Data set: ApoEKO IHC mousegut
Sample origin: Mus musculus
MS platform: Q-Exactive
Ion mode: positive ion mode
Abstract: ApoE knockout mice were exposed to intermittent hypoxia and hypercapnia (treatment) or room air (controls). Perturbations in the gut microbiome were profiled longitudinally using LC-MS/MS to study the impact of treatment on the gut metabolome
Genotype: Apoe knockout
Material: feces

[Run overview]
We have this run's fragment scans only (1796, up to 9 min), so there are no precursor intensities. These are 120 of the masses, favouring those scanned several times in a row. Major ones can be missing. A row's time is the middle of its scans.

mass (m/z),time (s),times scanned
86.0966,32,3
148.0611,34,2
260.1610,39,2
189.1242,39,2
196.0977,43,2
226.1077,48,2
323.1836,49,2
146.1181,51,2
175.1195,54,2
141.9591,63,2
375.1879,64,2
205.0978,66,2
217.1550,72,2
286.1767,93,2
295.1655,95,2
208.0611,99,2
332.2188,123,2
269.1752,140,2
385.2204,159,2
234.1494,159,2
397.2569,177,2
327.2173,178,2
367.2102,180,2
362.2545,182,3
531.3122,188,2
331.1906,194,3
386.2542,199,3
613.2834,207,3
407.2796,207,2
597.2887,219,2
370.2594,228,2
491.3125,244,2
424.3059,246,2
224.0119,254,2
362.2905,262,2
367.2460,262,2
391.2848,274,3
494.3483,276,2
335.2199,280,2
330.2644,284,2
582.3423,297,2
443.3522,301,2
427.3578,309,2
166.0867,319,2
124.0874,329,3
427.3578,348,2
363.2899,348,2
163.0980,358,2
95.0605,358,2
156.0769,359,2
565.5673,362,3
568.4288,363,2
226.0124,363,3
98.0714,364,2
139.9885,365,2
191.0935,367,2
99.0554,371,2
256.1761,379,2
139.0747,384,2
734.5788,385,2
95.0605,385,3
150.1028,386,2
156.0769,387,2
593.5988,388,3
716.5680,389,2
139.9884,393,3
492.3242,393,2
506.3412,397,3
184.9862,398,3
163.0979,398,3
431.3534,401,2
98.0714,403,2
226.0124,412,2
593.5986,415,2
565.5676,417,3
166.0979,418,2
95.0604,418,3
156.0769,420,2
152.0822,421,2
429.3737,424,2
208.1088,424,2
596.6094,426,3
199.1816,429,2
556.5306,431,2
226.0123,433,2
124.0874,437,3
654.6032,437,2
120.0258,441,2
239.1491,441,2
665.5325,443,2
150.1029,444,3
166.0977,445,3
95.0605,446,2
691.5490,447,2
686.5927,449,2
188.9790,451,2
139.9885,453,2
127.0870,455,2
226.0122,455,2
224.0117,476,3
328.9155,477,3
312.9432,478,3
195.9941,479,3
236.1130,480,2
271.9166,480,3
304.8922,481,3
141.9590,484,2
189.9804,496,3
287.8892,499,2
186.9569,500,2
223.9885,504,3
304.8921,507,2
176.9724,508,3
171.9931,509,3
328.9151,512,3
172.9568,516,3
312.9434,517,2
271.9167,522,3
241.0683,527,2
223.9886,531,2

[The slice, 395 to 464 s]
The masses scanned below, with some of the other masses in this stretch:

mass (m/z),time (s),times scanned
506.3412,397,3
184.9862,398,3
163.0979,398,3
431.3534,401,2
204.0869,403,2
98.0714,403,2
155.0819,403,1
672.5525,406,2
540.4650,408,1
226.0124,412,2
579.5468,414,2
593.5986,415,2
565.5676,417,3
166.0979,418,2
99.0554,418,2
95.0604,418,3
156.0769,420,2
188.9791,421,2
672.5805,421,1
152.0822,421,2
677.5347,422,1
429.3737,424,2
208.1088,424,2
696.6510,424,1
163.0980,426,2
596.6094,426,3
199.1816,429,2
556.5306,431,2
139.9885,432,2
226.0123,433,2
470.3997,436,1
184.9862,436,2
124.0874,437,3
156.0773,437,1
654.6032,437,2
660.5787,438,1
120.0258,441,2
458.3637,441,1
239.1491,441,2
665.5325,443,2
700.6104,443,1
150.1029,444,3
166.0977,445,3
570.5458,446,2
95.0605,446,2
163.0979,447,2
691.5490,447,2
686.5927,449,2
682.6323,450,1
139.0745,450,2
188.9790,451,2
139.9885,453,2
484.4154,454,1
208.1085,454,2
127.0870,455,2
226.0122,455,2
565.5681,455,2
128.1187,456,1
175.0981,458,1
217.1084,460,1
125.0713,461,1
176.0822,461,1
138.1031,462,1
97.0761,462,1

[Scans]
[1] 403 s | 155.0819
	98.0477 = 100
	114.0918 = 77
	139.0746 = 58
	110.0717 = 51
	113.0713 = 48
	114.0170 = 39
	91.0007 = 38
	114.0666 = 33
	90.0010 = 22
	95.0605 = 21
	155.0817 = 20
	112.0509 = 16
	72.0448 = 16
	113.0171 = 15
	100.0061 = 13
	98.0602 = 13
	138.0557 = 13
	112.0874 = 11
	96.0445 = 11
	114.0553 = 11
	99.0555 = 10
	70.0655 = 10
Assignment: C7H11N2O2+; most likely C7H10N2O2 as [M+H]+. No structure assigned.

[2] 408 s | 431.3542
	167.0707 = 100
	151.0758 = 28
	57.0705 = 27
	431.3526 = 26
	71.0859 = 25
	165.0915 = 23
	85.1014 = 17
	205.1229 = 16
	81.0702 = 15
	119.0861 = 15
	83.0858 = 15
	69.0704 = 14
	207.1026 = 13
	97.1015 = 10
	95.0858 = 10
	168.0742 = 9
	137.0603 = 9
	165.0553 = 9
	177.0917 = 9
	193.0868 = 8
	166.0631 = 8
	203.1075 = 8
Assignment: C28H47O3+; most likely C28H46O3 as [M+H]+. No structure assigned.
Peak formulas, by exact mass: 431.3526 = precursor | 207.1026 = C12H15O3+ | 205.1229 = C13H17O2+ | 203.1075 = C13H15O2+ | 193.0868 = C11H13O3+ | 177.0917 = C11H13O2+ | 167.0707 = C9H11O3+ | 165.0915 = C10H13O2+ | 165.0553 = C9H9O3+ | 151.0758 = C9H11O2+ | 137.0603 = C8H9O2+ | 119.0861 = C9H11+ | 97.1015 = C7H13+ | 95.0858 = C7H11+ | 85.1014 = C6H13+ | 83.0858 = C6H11+ | 81.0702 = C6H9+ | 71.0859 = C5H11+ | 69.0704 = C5H9+ | 57.0705 = C4H9+
Ranked candidates for C28H46O3 [M+H]+: CC(=CCC1=C(O)C(C)=C(C)C(=O)C1=O)CCCC(C)CCCC(C)CCCC(C)C: 25% | CC1=C(C)C2=C(CCC(C)(CCCC(C)CCCC(C)CCCC(C)C)O2)C(=O)C1=O: 19% | 2-hexadecyl-2,7,8-trimethyl-3,4-dihydrochromene-5,6-dione, CCCCCCCCCCCCCCCCC1(C)CCC2=C(O1)C(C)=C(C)C(=O)C2=O: 3% | other: 53%

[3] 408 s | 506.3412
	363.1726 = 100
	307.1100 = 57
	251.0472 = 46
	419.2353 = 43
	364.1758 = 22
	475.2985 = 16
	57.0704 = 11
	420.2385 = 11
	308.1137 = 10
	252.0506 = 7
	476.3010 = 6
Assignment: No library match. No confident formula. Mass differences fit CH5N to 475.2985. Low-mass fragments fit 57.0704 C4H9+.

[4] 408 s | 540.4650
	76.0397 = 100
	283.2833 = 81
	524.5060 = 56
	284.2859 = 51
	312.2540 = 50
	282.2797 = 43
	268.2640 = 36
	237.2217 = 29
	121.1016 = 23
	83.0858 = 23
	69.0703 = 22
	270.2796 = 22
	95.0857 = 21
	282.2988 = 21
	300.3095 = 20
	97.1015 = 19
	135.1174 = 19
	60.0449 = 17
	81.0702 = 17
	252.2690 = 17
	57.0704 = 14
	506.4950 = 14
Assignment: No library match. No confident formula. Low-mass fragments fit 135.1174 C10H15+, 121.1016 C9H13+, 97.1015 C7H13+, 95.0857 C7H11+, 83.0858 C6H11+, 81.0702 C6H9+, 76.0397 C2H6NO2+, 69.0703 C5H9+, 60.0449 C2H6NO+, 57.0704 C4H9+.

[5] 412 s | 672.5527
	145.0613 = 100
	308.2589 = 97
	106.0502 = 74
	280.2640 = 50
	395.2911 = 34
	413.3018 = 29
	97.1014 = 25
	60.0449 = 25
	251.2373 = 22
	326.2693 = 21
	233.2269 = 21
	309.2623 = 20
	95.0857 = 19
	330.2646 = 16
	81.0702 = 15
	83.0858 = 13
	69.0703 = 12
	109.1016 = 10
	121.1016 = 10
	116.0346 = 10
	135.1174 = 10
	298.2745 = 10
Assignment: [M+NH4]+ of C37H70N2O7; a weak lead is CC(C)CCCCCCCCCCCC(=O)OC(CCCCCCCCCCCC(C)C)CC(=O)NCC(=O)NC(CO)C(=O)O or something close to it. Class: Carboxylic acids and derivatives.
Peak formulas, by exact mass: 413.3018 = C22H41N2O5+ | 330.2646 = C18H36NO4+ | 326.2693 = C19H36NO3+ | 308.2589 = C19H34NO2+ | 298.2745 = C18H36NO2+ | 280.2640 = C18H34NO+ | 251.2373 = C17H31O+ | 233.2269 = C17H29+ | 145.0613 = C5H9N2O3+ | 135.1174 = C10H15+ | 121.1016 = C9H13+ | 116.0346 = C4H6NO3+ | 109.1016 = C8H13+ | 106.0502 = C3H8NO3+ | 97.1014 = C7H13+ | 95.0857 = C7H11+ | 83.0858 = C6H11+ | 81.0702 = C6H9+ | 69.0703 = C5H9+ | 60.0449 = C2H6NO+
Ranked candidates for C37H70N2O7 [M+NH4]+: CC(C)CCCCCCCCCCCC(=O)OC(CCCCCCCCCCCC(C)C)CC(=O)NCC(=O)NC(CO)C(=O)O: 20% | other: 80%

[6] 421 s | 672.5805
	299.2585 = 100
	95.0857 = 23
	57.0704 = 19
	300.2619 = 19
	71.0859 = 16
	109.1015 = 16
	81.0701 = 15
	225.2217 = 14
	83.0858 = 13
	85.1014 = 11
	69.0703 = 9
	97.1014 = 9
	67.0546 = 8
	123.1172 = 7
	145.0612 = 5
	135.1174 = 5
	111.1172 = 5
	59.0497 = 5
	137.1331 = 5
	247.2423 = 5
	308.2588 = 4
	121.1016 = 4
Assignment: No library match. Candidate ion formulas, none certain: C39H78NO7+ 0.42. Low-mass fragments fit 145.0612 C5H9N2O3+, 123.1172 C9H15+, 109.1015 C8H13+, 97.1014 C7H13+, 95.0857 C7H11+, 85.1014 C6H13+, 83.0858 C6H11+, 81.0701 C6H9+, 71.0859 C5H11+, 69.0703 C5H9+, 67.0546 C5H7+, 57.0704 C4H9+.

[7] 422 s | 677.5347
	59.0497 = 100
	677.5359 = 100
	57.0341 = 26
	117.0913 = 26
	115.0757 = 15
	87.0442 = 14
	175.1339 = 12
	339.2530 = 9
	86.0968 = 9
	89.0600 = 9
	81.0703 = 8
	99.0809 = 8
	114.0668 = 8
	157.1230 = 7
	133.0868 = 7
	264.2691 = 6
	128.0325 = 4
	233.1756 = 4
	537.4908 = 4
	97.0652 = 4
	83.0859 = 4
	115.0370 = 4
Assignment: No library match. No confident formula. Low-mass fragments fit 157.1230 C9H17O2+, 133.0868 C6H13O3+, 117.0913 C6H13O2+, 115.0757 C6H11O2+, 114.0668 C4H8N3O+, 99.0809 C6H11O+, 89.0600 C4H9O2+, 87.0442 C4H7O2+, 86.0968 C5H12N+, 81.0703 C6H9+, 59.0497 C3H7O+, 57.0341 C3H5O+.

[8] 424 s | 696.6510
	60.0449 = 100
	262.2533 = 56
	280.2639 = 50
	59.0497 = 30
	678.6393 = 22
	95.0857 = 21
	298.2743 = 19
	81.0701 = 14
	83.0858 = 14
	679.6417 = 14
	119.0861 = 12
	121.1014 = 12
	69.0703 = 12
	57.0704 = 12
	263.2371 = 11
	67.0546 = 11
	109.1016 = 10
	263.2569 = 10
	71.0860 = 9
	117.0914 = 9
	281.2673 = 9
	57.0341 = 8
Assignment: C43H86NO5+; most likely C43H85NO5 as [M+H]+. No structure assigned.
Peak formulas, by exact mass: 678.6393 = C43H84NO4+ loss of H2O | 298.2743 = C18H36NO2+ | 280.2639 = C18H34NO+ | 263.2371 = C18H31O+ | 262.2533 = C18H32N+ | 121.1014 = C9H13+ | 119.0861 = C9H11+ | 117.0914 = C6H13O2+ | 109.1016 = C8H13+ | 95.0857 = C7H11+ | 83.0858 = C6H11+ | 81.0701 = C6H9+ | 71.0860 = C5H11+ | 69.0703 = C5H9+ | 67.0546 = C5H7+ | 60.0449 = C2H6NO+ | 59.0497 = C3H7O+ | 57.0704 = C4H9+ | 57.0341 = C3H5O+

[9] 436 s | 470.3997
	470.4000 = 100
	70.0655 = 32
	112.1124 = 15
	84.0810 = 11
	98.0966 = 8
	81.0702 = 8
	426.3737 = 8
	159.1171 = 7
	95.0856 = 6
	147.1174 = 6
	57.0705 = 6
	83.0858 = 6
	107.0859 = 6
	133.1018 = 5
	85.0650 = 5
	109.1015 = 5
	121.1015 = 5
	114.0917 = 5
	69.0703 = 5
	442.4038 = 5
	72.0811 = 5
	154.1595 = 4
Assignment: Ion formula probably C31H52NO2+.
Peak formulas, by exact mass: 470.4000 = precursor | 426.3737 = C29H48NO+ loss of C2H4O | 159.1171 = C12H15+ | 154.1595 = C10H20N+ | 147.1174 = C11H15+ | 133.1018 = C10H13+ | 121.1015 = C9H13+ | 114.0917 = C6H12NO+ | 112.1124 = C7H14N+ | 109.1015 = C8H13+ | 107.0859 = C8H11+ | 98.0966 = C6H12N+ | 95.0856 = C7H11+ | 85.0650 = C5H9O+ | 84.0810 = C5H10N+ | 83.0858 = C6H11+ | 81.0702 = C6H9+ | 72.0811 = C4H10N+ | 70.0655 = C4H8N+ | 69.0703 = C5H9+ | 57.0705 = C4H9+

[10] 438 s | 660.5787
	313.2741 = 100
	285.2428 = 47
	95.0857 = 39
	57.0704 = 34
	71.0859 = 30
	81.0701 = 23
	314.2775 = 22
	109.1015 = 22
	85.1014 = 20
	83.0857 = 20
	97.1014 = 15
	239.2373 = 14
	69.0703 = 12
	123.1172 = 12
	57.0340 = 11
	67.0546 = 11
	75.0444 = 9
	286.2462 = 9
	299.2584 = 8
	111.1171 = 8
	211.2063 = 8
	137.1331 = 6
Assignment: C38H78NO7+; most likely C38H74O7 as [M+NH4]+. No structure assigned. Class: Glycerolipids.
Peak formulas, by exact mass: 313.2741 = C19H37O3+ | 299.2584 = C18H35O3+ | 285.2428 = C17H33O3+ | 239.2373 = C16H31O+ | 211.2063 = C14H27O+ | 137.1331 = C10H17+ | 123.1172 = C9H15+ | 111.1171 = C8H15+ | 109.1015 = C8H13+ | 97.1014 = C7H13+ | 95.0857 = C7H11+ | 85.1014 = C6H13+ | 83.0857 = C6H11+ | 81.0701 = C6H9+ | 75.0444 = C3H7O2+ | 71.0859 = C5H11+ | 69.0703 = C5H9+ | 67.0546 = C5H7+ | 57.0704 = C4H9+ | 57.0340 = C3H5O+
Ranked candidates for C38H74O7 [M+NH4]+: CCCCCCCCCCCCCCCC(=O)OCC(O)COCC(O)COC(=O)CCCCCCCCCCCCCCC (in silico): 9% | CCCCCCCCCCCCCCCC(=O)OCC(CO)OC(CO)COC(=O)CCCCCCCCCCCCCCC: 6% | CC(C)CCCCCCCCCCCCC(=O)OCC(O)COCC(O)COC(=O)CCCCCCCCCCCCC(C)C: 5% | CCCCCCCCCCCCCCCC(=O)OCC(COCC(O)CO)OC(=O)CCCCCCCCCCCCCCC (in silico): 3% | other: 77%

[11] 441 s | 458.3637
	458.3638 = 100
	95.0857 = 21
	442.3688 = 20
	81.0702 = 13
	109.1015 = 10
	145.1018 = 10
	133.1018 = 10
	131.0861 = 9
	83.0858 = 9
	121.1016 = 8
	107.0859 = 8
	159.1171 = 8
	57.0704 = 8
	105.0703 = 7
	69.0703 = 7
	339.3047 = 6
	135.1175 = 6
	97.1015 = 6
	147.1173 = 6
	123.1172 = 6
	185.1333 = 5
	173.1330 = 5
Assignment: The ion is C29H48NO3+.
Peak formulas, by exact mass: 458.3638 = precursor | 339.3047 = C25H39+ | 185.1333 = C14H17+ | 173.1330 = C13H17+ | 159.1171 = C12H15+ | 147.1173 = C11H15+ | 145.1018 = C11H13+ | 135.1175 = C10H15+ | 133.1018 = C10H13+ | 131.0861 = C10H11+ | 123.1172 = C9H15+ | 121.1016 = C9H13+ | 109.1015 = C8H13+ | 107.0859 = C8H11+ | 105.0703 = C8H9+ | 97.1015 = C7H13+ | 95.0857 = C7H11+ | 83.0858 = C6H11+ | 81.0702 = C6H9+ | 69.0703 = C5H9+ | 57.0704 = C4H9+

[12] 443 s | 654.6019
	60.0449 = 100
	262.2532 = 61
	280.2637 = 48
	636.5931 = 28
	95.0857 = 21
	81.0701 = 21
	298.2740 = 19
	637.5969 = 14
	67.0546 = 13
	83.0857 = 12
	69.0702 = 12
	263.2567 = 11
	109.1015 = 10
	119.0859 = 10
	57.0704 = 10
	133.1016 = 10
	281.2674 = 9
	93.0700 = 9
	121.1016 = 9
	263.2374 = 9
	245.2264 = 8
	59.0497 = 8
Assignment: The ion is C40H80NO5+. Class: Sphingolipids.
Peak formulas, by exact mass: 636.5931 = C40H78NO4+ loss of H2O | 298.2740 = C18H36NO2+ | 280.2637 = C18H34NO+ | 263.2374 = C18H31O+ | 262.2532 = C18H32N+ | 245.2264 = C18H29+ | 133.1016 = C10H13+ | 121.1016 = C9H13+ | 119.0859 = C9H11+ | 109.1015 = C8H13+ | 95.0857 = C7H11+ | 93.0700 = C7H9+ | 83.0857 = C6H11+ | 81.0701 = C6H9+ | 69.0702 = C5H9+ | 67.0546 = C5H7+ | 60.0449 = C2H6NO+ | 59.0497 = C3H7O+ | 57.0704 = C4H9+

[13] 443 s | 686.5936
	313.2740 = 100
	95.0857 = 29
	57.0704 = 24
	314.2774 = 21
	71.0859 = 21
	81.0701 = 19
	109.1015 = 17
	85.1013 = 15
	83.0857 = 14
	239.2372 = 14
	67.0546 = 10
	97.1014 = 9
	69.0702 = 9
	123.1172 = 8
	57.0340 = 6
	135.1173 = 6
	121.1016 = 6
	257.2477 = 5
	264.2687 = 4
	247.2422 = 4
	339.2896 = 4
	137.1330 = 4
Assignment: Ion formula probably C40H80NO7+.
Peak formulas, by exact mass: 313.2740 = C19H37O3+ | 264.2687 = C18H34N+ | 257.2477 = C16H33O2+ | 247.2422 = C18H31+ | 239.2372 = C16H31O+ | 135.1173 = C10H15+ | 123.1172 = C9H15+ | 121.1016 = C9H13+ | 109.1015 = C8H13+ | 97.1014 = C7H13+ | 95.0857 = C7H11+ | 85.1013 = C6H13+ | 83.0857 = C6H11+ | 81.0701 = C6H9+ | 71.0859 = C5H11+ | 69.0702 = C5H9+ | 67.0546 = C5H7+ | 57.0704 = C4H9+ | 57.0340 = C3H5O+

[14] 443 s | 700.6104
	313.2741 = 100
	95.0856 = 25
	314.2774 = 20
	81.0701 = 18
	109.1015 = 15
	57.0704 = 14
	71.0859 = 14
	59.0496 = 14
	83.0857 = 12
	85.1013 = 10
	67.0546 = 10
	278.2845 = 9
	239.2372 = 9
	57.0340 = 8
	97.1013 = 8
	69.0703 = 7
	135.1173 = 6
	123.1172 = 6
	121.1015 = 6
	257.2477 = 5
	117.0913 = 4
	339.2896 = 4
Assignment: Ion formula probably C41H82NO7+.
Peak formulas, by exact mass: 313.2741 = C19H37O3+ | 278.2845 = C19H36N+ | 257.2477 = C16H33O2+ | 239.2372 = C16H31O+ | 135.1173 = C10H15+ | 123.1172 = C9H15+ | 121.1015 = C9H13+ | 117.0913 = C6H13O2+ | 109.1015 = C8H13+ | 97.1013 = C7H13+ | 95.0856 = C7H11+ | 85.1013 = C6H13+ | 83.0857 = C6H11+ | 81.0701 = C6H9+ | 71.0859 = C5H11+ | 69.0703 = C5H9+ | 67.0546 = C5H7+ | 59.0496 = C3H7O+ | 57.0704 = C4H9+ | 57.0340 = C3H5O+

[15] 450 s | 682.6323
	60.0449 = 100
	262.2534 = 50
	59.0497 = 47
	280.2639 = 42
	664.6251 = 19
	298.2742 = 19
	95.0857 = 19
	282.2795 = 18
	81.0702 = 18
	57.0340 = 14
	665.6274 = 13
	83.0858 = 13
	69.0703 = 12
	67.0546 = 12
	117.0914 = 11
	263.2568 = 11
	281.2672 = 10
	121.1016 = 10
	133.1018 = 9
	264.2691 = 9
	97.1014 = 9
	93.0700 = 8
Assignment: C42H84NO5+; most likely C42H83NO5 as [M+H]+. No structure assigned. Class: Sphingolipids.
Peak formulas, by exact mass: 664.6251 = C42H82NO4+ loss of H2O | 298.2742 = C18H36NO2+ | 282.2795 = C18H36NO+ | 280.2639 = C18H34NO+ | 264.2691 = C18H34N+ | 262.2534 = C18H32N+ | 133.1018 = C10H13+ | 121.1016 = C9H13+ | 117.0914 = C6H13O2+ | 97.1014 = C7H13+ | 95.0857 = C7H11+ | 93.0700 = C7H9+ | 83.0858 = C6H11+ | 81.0702 = C6H9+ | 69.0703 = C5H9+ | 67.0546 = C5H7+ | 60.0449 = C2H6NO+ | 59.0497 = C3H7O+ | 57.0340 = C3H5O+

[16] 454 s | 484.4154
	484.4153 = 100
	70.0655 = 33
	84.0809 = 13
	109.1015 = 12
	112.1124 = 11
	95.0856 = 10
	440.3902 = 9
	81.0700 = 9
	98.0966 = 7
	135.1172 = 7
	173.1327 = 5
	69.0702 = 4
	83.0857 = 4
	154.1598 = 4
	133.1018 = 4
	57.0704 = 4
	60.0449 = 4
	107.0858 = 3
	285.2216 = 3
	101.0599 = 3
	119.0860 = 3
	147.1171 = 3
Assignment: The ion is C32H54NO2+.
Peak formulas, by exact mass: 484.4153 = precursor | 440.3902 = C30H50NO+ loss of C2H4O | 285.2216 = C20H29O+ | 173.1327 = C13H17+ | 154.1598 = C10H20N+ | 147.1171 = C11H15+ | 135.1172 = C10H15+ | 133.1018 = C10H13+ | 119.0860 = C9H11+ | 112.1124 = C7H14N+ | 109.1015 = C8H13+ | 107.0858 = C8H11+ | 101.0599 = C5H9O2+ | 98.0966 = C6H12N+ | 95.0856 = C7H11+ | 84.0809 = C5H10N+ | 83.0857 = C6H11+ | 81.0700 = C6H9+ | 70.0655 = C4H8N+ | 69.0702 = C5H9+ | 60.0449 = C2H6NO+ | 57.0704 = C4H9+

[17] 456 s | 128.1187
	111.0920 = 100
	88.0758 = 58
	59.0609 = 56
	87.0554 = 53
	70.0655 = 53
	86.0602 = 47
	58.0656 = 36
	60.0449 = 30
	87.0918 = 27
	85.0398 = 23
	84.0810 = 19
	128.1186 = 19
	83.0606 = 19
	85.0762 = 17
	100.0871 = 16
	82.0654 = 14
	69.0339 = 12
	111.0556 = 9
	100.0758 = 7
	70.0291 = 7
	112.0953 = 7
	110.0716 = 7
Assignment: The ion is C6H14N3+. This ion alone may not settle the call.
Peak formulas, by exact mass: 128.1186 = precursor | 111.0920 = C6H11N2+ loss of NH3 | 100.0871 = C4H10N3+ loss of C2H4 | 87.0918 = C4H11N2+ loss of C2H3N | 85.0762 = C4H9N2+ loss of C2H5N | 84.0810 = C5H10N+ loss of CH4N2 | 83.0606 = C4H7N2+ loss of C2H7N | 82.0654 = C5H8N+ loss of CH6N2 | 70.0655 = C4H8N+ loss of C2H6N2 | 59.0609 = C2H7N2+ loss of C4H7N | 58.0656 = C3H8N+ loss of C3H6N2

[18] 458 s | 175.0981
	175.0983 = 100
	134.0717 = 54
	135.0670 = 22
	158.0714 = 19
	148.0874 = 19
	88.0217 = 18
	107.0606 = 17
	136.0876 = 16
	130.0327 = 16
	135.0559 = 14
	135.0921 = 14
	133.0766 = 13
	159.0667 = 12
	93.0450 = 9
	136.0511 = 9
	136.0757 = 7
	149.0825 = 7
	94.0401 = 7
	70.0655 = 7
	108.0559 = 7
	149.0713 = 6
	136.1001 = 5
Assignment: The ion is C9H11N4+.
Peak formulas, by exact mass: 175.0983 = precursor | 159.0667 = C8H7N4+ loss of CH4 | 158.0714 = C9H8N3+ loss of NH3 | 149.0825 = C7H9N4+ loss of C2H2 | 148.0874 = C8H10N3+ loss of HCN | 136.0876 = C7H10N3+ loss of C2HN | 136.0757 = C6H8N4+• | 135.0921 = C8H11N2+ loss of CN2 | 135.0670 = C6H7N4+ loss of C3H4 | 134.0717 = C7H8N3+ loss of C2H3N | 133.0766 = C8H9N2+ loss of CH2N2 | 108.0559 = C5H6N3+ loss of C4H5N | 107.0606 = C6H7N2+ loss of C3H4N2 | 94.0401 = C4H4N3+ loss of C5H7N | 93.0450 = C5H5N2+ loss of C4H6N2 | 70.0655 = C4H8N+

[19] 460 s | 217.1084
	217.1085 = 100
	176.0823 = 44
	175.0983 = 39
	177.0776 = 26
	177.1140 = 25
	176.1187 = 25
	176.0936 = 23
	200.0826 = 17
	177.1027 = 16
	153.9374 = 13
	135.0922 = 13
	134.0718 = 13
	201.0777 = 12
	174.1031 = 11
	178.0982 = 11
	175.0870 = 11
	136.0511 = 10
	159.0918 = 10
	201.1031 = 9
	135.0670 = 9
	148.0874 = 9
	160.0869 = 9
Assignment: Ion formula probably C11H13N4O+. This ion alone may not settle the call.
Peak formulas, by exact mass: 217.1085 = precursor | 201.0777 = C10H9N4O+ loss of CH4 | 200.0826 = C11H10N3O+ loss of NH3 | 178.0982 = C9H12N3O+ loss of C2HN | 177.1027 = C10H13N2O+ loss of CN2 | 177.0776 = C8H9N4O+ loss of C3H4 | 176.0823 = C9H10N3O+ loss of C2H3N | 175.0983 = C9H11N4+ loss of C2H2O | 175.0870 = C10H11N2O+ loss of CH2N2 | 174.1031 = C10H12N3+ loss of HNCO | 160.0869 = C9H10N3+ loss of C2H3NO | 159.0918 = C10H11N2+ loss of CH2N2O | 148.0874 = C8H10N3+ loss of C3H3NO | 136.0511 = C6H6N3O+ loss of C5H7N | 135.0922 = C8H11N2+ loss of C3H2N2O | 135.0670 = C6H7N4+ loss of C5H6O | 134.0718 = C7H8N3+ loss of C4H5NO

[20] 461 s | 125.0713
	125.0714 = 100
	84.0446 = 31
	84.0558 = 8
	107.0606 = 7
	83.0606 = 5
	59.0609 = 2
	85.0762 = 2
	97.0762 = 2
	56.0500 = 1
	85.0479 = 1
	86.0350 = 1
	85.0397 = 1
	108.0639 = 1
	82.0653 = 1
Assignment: The ion is C6H9N2O+. Class: Diazines.
Peak formulas, by exact mass: 125.0714 = precursor | 107.0606 = C6H7N2+ loss of H2O | 97.0762 = C5H9N2+ loss of CO | 84.0446 = C4H6NO+ loss of C2H3N | 83.0606 = C4H7N2+ loss of C2H2O | 59.0609 = C2H7N2+ loss of C4H2O | 56.0500 = C3H6N+ loss of C3H3NO

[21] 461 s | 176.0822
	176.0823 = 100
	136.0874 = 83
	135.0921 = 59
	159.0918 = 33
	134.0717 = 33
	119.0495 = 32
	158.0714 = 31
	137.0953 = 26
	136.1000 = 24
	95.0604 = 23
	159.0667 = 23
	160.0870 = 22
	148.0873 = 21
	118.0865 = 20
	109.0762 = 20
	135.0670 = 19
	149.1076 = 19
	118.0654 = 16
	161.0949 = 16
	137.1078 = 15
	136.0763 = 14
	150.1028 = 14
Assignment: The ion is C9H10N3O+.
Peak formulas, by exact mass: 176.0823 = precursor | 158.0714 = C9H8N3+ loss of H2O | 148.0873 = C8H10N3+ loss of CO | 136.0763 = C8H10NO+ loss of CN2 | 134.0717 = C7H8N3+ loss of C2H2O | 119.0495 = C8H7O+ loss of CH3N3 | 118.0654 = C8H8N+ loss of CH2N2O | 109.0762 = C6H9N2+ loss of C3HNO | 95.0604 = C5H7N2+ loss of C4H3NO

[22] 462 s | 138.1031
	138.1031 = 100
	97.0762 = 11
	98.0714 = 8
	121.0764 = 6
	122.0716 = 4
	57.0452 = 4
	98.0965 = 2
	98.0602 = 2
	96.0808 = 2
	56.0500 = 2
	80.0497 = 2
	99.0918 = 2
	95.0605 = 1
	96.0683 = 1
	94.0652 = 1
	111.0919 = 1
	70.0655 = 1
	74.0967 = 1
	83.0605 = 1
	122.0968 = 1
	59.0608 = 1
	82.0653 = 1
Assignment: The ion is C7H12N3+.
Peak formulas, by exact mass: 138.1031 = precursor | 122.0716 = C6H8N3+ loss of CH4 | 121.0764 = C7H9N2+ loss of NH3 | 111.0919 = C6H11N2+ loss of HCN | 99.0918 = C5H11N2+ loss of C2HN | 98.0965 = C6H12N+ loss of CN2 | 98.0714 = C4H8N3+ loss of C3H4 | 97.0762 = C5H9N2+ loss of C2H3N | 96.0808 = C6H10N+ loss of CH2N2 | 95.0605 = C5H7N2+ loss of C2H5N | 94.0652 = C6H8N+ loss of CH4N2 | 83.0605 = C4H7N2+ loss of C3H5N | 82.0653 = C5H8N+ loss of C2H4N2 | 80.0497 = C5H6N+ loss of C2H6N2 | 70.0655 = C4H8N+ loss of C3H4N2 | 59.0608 = C2H7N2+ loss of C5H5N | 57.0452 = C2H5N2+ loss of C5H7N | 56.0500 = C3H6N+ loss of C4H6N2

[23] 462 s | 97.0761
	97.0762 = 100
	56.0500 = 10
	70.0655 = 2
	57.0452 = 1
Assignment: The ion is C5H9N2+. Class: Azoles.
Peak formulas, by exact mass: 97.0762 = precursor | 70.0655 = C4H8N+ loss of HCN | 57.0452 = C2H5N2+ loss of C3H4 | 56.0500 = C3H6N+ loss of C2H3N

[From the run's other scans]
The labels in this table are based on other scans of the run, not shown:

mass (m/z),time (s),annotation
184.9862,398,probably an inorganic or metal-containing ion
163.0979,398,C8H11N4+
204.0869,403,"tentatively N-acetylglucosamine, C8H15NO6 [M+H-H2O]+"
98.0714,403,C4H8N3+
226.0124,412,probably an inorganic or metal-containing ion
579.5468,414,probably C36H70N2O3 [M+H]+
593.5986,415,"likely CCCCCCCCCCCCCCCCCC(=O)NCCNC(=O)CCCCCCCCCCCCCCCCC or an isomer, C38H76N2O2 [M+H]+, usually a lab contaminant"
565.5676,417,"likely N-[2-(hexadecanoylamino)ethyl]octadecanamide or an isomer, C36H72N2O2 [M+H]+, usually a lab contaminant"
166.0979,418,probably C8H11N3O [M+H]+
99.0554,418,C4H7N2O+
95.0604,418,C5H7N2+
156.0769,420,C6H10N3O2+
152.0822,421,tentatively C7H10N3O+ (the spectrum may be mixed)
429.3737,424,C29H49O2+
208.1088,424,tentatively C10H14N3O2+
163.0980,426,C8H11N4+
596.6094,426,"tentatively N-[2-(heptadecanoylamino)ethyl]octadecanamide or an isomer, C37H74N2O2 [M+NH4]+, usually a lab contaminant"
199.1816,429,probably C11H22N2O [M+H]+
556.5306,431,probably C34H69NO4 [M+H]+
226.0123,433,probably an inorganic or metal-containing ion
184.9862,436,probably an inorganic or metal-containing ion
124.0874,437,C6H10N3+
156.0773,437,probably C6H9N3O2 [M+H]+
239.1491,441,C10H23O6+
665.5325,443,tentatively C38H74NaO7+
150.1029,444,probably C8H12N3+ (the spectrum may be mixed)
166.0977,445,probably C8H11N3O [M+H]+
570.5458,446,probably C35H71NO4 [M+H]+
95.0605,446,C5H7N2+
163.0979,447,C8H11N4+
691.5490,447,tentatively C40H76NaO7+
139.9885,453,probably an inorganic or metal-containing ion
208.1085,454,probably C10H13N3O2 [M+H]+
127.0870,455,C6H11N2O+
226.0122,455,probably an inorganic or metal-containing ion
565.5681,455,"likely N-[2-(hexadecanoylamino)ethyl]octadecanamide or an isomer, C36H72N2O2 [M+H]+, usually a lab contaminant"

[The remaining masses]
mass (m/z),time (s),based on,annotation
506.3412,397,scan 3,unlabelled
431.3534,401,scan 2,probably C28H46O3 [M+H]+
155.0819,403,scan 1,probably C7H10N2O2 [M+H]+
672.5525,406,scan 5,"tentatively CC(C)CCCCCCCCCCCC(=O)OC(CCCCCCCCCCCC(C)C)CC(=O)NCC(=O)NC(CO)C(=O)O or an isomer, C37H70N2O7 [M+NH4]+"
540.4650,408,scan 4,unlabelled
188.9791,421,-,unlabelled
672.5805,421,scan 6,unlabelled
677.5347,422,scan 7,unlabelled
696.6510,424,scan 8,probably C43H85NO5 [M+H]+
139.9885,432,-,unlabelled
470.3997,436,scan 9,tentatively C31H52NO2+
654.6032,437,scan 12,C40H80NO5+
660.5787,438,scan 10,probably C38H74O7 [M+NH4]+
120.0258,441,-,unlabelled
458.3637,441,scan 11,C29H48NO3+
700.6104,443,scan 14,tentatively C41H82NO7+
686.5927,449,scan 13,tentatively C40H80NO7+
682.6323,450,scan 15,probably C42H83NO5 [M+H]+
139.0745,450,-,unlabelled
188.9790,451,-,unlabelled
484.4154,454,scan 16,C32H54NO2+
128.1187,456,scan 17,probably C6H14N3+
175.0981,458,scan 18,C9H11N4+
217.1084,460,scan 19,tentatively C11H13N4O+
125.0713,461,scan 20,C6H9N2O+
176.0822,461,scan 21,C9H10N3O+
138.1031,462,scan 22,C7H12N3+
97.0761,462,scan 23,C5H9N2+